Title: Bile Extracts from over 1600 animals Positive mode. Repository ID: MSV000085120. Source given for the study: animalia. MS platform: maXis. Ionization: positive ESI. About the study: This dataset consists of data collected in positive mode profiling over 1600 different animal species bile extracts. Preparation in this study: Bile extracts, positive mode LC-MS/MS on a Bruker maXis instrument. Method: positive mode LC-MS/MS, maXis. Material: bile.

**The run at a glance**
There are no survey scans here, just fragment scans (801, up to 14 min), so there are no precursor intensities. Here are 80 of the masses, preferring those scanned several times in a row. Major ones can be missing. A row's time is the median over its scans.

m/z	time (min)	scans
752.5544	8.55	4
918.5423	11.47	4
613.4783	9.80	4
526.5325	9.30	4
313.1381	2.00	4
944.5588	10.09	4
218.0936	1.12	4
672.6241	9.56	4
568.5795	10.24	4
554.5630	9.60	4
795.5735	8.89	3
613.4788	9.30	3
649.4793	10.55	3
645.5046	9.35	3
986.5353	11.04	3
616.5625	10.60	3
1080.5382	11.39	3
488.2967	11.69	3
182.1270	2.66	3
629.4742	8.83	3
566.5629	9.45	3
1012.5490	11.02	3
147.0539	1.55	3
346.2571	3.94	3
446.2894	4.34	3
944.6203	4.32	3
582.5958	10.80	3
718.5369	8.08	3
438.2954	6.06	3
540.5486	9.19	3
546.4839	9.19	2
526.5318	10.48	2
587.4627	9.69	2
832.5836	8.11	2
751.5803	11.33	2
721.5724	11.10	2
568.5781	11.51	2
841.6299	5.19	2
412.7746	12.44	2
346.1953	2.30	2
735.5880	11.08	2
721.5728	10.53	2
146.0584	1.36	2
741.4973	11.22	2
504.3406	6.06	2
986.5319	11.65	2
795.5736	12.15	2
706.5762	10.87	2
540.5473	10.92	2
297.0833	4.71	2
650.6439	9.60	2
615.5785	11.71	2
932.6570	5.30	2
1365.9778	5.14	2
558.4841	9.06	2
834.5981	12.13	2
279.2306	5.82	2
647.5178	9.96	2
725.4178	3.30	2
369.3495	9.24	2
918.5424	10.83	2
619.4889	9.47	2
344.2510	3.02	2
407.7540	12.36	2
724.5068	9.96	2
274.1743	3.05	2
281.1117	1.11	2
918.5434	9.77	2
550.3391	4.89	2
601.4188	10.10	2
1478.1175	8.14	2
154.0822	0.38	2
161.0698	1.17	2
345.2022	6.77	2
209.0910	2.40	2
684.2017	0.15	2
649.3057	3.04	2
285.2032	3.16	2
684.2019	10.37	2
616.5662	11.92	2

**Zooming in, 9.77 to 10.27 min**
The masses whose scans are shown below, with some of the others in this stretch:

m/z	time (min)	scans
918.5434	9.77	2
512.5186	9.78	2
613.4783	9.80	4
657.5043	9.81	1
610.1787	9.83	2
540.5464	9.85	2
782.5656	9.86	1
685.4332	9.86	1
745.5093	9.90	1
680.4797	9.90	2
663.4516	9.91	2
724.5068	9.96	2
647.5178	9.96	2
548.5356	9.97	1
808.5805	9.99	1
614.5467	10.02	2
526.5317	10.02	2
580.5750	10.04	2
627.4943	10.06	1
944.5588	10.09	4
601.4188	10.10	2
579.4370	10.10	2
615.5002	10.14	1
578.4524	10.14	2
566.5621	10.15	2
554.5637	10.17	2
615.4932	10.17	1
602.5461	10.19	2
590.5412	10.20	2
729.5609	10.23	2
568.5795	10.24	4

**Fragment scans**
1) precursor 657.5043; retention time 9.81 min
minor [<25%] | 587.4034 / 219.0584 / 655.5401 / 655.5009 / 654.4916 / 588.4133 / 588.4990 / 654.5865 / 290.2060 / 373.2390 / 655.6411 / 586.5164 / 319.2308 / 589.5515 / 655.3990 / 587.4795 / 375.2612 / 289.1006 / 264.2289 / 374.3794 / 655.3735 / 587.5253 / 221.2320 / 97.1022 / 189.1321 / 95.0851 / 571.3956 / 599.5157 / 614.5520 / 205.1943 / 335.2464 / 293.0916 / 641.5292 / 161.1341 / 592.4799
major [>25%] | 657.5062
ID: Ion formula probably C39H70NaO6+. This scan alone may not settle the call.

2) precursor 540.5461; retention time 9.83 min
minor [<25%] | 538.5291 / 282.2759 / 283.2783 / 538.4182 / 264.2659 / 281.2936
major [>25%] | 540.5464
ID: Tentative formulas, best first: C38H70N+ 0.17. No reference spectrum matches.

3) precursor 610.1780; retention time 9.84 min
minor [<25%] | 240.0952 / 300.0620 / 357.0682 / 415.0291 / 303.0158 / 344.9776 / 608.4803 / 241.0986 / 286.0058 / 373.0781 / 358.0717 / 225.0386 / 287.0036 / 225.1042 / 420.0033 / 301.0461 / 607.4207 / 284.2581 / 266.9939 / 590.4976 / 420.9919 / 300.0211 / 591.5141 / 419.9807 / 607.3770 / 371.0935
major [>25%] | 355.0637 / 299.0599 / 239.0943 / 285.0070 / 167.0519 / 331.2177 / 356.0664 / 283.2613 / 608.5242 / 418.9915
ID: Ion formula probably C27H32NO15+. Confidence 0.54.
Assigned peaks: 225.0386 C10H9O6+; 285.0070 C7H9O12+; 287.0036 C10H7O10+; 299.0599 C9H15O11+; 355.0637 C15H15O10+; 371.0935 C16H19O10+; 420.0033 C13H10NO15+

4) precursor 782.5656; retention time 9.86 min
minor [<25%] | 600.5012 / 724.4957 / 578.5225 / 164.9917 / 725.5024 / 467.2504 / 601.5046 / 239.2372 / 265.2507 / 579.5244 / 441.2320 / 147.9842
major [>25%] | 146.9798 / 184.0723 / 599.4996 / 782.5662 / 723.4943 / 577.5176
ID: Likely formula C42H82NO8P ([M+Na]+, ion C42H82NNaO8P+). Confidence 0.96. Class: Glycerophospholipids.
Assigned peaks: 146.9798 C2H5NaO4P+; 164.9917 C2H7NaO5P+; 467.2504 C23H41NaO6P+; 723.4943 C39H73NaO8P+ (C3H9N lost); 725.5024 C39H75NaO8P+ (C3H7N lost); 782.5662 C42H82NNaO8P+ (precursor)

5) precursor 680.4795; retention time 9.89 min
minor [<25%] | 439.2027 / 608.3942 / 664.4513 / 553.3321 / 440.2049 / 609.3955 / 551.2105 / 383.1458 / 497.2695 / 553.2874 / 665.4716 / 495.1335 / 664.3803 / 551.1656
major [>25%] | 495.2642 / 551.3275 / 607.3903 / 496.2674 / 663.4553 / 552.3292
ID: [M+NH4]+ of C42H63O4P, probably Tris(2,4-di-tert-butylphenyl)phosphate, CC(C)(C)c1ccc(OP(=O)(Oc2ccc(C(C)(C)C)cc2C(C)(C)C)Oc2ccc(C(C)(C)C)cc2C(C)(C)C)c(C(C)(C)C)c1. Confidence 0.80.
Possible structures for C42H63O4P [M+NH4]+ (probability): Tris(2,4-di-tert-butylphenyl)phosphate, CC(C)(C)c1ccc(OP(=O)(Oc2ccc(C(C)(C)C)cc2C(C)(C)C)Oc2ccc(C(C)(C)C)cc2C(C)(C)C)c(C(C)(C)C)c1 80%; not listed 20%
Assigned peaks: 439.2027 C26H32O4P+; 495.2642 C30H40O4P+; 551.3275 C34H48O4P+; 607.3903 C38H56O4P+ (C4H11N lost); 663.4553 C42H64O4P+ (NH3 lost); 664.4513 C41H63NO4P+ (CH4 lost)

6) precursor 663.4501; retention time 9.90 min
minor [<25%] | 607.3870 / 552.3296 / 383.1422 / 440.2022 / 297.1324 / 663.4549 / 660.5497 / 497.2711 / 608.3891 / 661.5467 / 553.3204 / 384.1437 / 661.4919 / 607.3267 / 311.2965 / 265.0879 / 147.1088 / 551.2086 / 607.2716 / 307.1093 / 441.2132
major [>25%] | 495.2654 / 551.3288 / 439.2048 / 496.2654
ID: Appears at about the same time as scan 5, and the two masses fit one molecule, C42H63O4P, as [M+NH4]+ there and [M+H]+ here. [M+H]+ of C42H63O4P, probably Tris(2,4-di-tert-butylphenyl)phosphate, CC(C)(C)c1ccc(OP(=O)(Oc2ccc(C(C)(C)C)cc2C(C)(C)C)Oc2ccc(C(C)(C)C)cc2C(C)(C)C)c(C(C)(C)C)c1. Confidence 0.83.
Possible structures for C42H63O4P [M+H]+ (probability): Tris(2,4-di-tert-butylphenyl)phosphate, CC(C)(C)c1ccc(OP(=O)(Oc2ccc(C(C)(C)C)cc2C(C)(C)C)Oc2ccc(C(C)(C)C)cc2C(C)(C)C)c(C(C)(C)C)c1 83%; not listed 17%
Assigned peaks: 439.2048 C26H32O4P+; 495.2654 C30H40O4P+; 551.3288 C34H48O4P+; 607.3870 C38H56O4P+ (C4H8 lost); 663.4549 C42H64O4P+ (precursor)

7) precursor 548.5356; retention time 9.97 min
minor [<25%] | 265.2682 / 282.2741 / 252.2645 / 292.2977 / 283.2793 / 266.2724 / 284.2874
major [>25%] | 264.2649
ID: Ion formula probably C36H70NO2+. Another ion of the same compound would help confirm this. Confidence 0.77.
Assigned peaks: 264.2649 C18H34N+; 292.2977 C20H38N+

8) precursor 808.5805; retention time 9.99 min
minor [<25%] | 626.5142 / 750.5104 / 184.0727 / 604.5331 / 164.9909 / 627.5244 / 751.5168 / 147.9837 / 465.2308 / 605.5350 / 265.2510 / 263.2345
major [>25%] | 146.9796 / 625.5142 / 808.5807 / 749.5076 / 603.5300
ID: Composition C44H84NNaO8P+; not identified further. Confidence 0.95.
Assigned peaks: 146.9796 C2H5NaO4P+; 164.9909 C2H7NaO5P+; 749.5076 C41H75NaO8P+ (C3H9N lost); 808.5807 C44H84NNaO8P+ (precursor)

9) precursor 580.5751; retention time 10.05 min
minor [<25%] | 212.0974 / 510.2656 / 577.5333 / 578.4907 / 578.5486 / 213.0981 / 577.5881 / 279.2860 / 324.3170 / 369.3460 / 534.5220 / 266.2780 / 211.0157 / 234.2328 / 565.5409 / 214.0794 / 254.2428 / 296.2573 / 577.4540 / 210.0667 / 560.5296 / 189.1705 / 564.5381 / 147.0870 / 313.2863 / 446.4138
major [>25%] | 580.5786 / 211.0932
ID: Ion formula probably C36H74N3O2+. Another ion of the same compound would help confirm this.

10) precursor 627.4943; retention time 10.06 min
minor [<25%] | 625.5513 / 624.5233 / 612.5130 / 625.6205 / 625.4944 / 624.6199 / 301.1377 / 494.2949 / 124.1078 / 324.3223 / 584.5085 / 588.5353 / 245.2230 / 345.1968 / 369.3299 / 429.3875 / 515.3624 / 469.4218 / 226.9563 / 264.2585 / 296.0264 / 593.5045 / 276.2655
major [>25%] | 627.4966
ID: Ion formula probably C38H68NaO5+. This scan alone may not settle the call.

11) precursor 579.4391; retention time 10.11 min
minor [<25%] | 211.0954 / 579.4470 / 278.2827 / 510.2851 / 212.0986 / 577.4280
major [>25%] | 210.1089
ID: Ion formula probably C36H60NaO4+. This scan alone may not settle the call. Some main peaks are unassigned, so the spectrum may be mixed.

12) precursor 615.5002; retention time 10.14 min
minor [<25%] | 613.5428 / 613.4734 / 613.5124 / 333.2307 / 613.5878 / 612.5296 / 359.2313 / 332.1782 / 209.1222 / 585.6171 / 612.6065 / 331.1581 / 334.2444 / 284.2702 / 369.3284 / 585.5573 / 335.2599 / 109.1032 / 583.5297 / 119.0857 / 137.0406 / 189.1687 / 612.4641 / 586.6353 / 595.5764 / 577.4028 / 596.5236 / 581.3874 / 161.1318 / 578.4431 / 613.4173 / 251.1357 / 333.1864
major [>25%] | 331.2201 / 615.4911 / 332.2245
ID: Ion formula probably C37H68NaO5+.
Assigned peaks: 119.0857 C9H11+; 331.2201 C19H32NaO3+; 615.4911 C37H68NaO5+ (precursor)

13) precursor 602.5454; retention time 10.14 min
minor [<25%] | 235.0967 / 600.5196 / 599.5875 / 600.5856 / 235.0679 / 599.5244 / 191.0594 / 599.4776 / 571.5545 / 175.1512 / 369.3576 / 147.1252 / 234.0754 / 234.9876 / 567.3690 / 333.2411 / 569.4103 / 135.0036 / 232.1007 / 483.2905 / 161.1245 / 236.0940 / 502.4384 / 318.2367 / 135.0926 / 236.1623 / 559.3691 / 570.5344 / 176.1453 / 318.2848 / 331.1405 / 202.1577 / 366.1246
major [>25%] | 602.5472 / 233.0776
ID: Composition C37H73NNaO3+; not identified further. Another ion of the same compound would help confirm this.

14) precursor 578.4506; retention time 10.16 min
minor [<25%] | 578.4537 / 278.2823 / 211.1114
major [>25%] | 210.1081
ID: Tentative formulas, best first: C31H65NO6P+ 0.24; C33H60N3O5+ 0.08. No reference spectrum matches.

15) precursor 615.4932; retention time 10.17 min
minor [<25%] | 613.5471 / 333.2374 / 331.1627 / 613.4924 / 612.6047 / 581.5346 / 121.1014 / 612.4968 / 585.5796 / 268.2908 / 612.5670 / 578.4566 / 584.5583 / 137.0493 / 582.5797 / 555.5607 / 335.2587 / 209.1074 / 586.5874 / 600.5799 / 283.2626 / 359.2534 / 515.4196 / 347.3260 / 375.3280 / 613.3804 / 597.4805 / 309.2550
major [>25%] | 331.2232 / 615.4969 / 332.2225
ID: Ion formula probably C37H68NaO5+.
Assigned peaks: 333.2374 C19H34NaO3+; 615.4969 C37H68NaO5+ (precursor)

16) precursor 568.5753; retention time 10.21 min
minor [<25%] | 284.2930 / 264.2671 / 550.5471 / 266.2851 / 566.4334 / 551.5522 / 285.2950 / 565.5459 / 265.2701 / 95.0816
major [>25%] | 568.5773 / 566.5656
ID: Reads as inorganic or metal-containing ion. Confidence 0.80.

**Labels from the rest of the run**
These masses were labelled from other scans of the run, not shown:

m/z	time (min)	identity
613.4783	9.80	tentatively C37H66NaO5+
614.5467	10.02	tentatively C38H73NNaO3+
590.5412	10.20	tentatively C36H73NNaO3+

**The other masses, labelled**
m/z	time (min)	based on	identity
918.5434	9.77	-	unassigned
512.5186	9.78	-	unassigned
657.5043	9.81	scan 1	tentatively C39H70NaO6+
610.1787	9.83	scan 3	tentatively C27H32NO15+
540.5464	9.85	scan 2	unassigned
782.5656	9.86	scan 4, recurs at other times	probably C42H82NO8P [M+Na]+ (perhaps background, or a peak's tail)
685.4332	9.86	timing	probably [M+Na]+ of the molecule that gives 663.4516 (likely Tris(2,4-di-tert-butylphenyl)phosphate), usually a lab contaminant
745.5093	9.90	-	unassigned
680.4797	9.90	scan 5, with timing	probably [M+NH4]+ of the molecule that gives 663.4516 (likely Tris(2,4-di-tert-butylphenyl)phosphate), usually a lab contaminant
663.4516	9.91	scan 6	likely Tris(2,4-di-tert-butylphenyl)phosphate, C42H63O4P [M+H]+, usually a lab contaminant
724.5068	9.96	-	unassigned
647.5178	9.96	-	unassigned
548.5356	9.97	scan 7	tentatively C36H70NO2+
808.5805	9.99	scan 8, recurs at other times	C44H84NNaO8P+ (perhaps background, or a peak's tail)
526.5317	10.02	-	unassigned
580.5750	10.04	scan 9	tentatively C36H74N3O2+
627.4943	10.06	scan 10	tentatively C38H68NaO5+
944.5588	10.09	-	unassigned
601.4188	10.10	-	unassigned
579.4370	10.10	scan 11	tentatively C36H60NaO4+ (the spectrum may be mixed)
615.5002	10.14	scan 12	tentatively C37H68NaO5+
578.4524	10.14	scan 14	unassigned
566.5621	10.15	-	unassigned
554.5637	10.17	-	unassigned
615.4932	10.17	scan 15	tentatively C37H68NaO5+
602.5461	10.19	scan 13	probably C37H73NNaO3+
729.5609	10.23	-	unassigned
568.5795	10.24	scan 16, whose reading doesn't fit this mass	unassigned

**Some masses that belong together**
- At 9.91 min, 3 masses probably come from one molecule, likely Tris(2,4-di-tert-butylphenyl)phosphate (C42H63O4P), usually a lab contaminant: 663.4516 [M+H]+, 685.4332 [M+Na]+ and 680.4797 [M+NH4]+.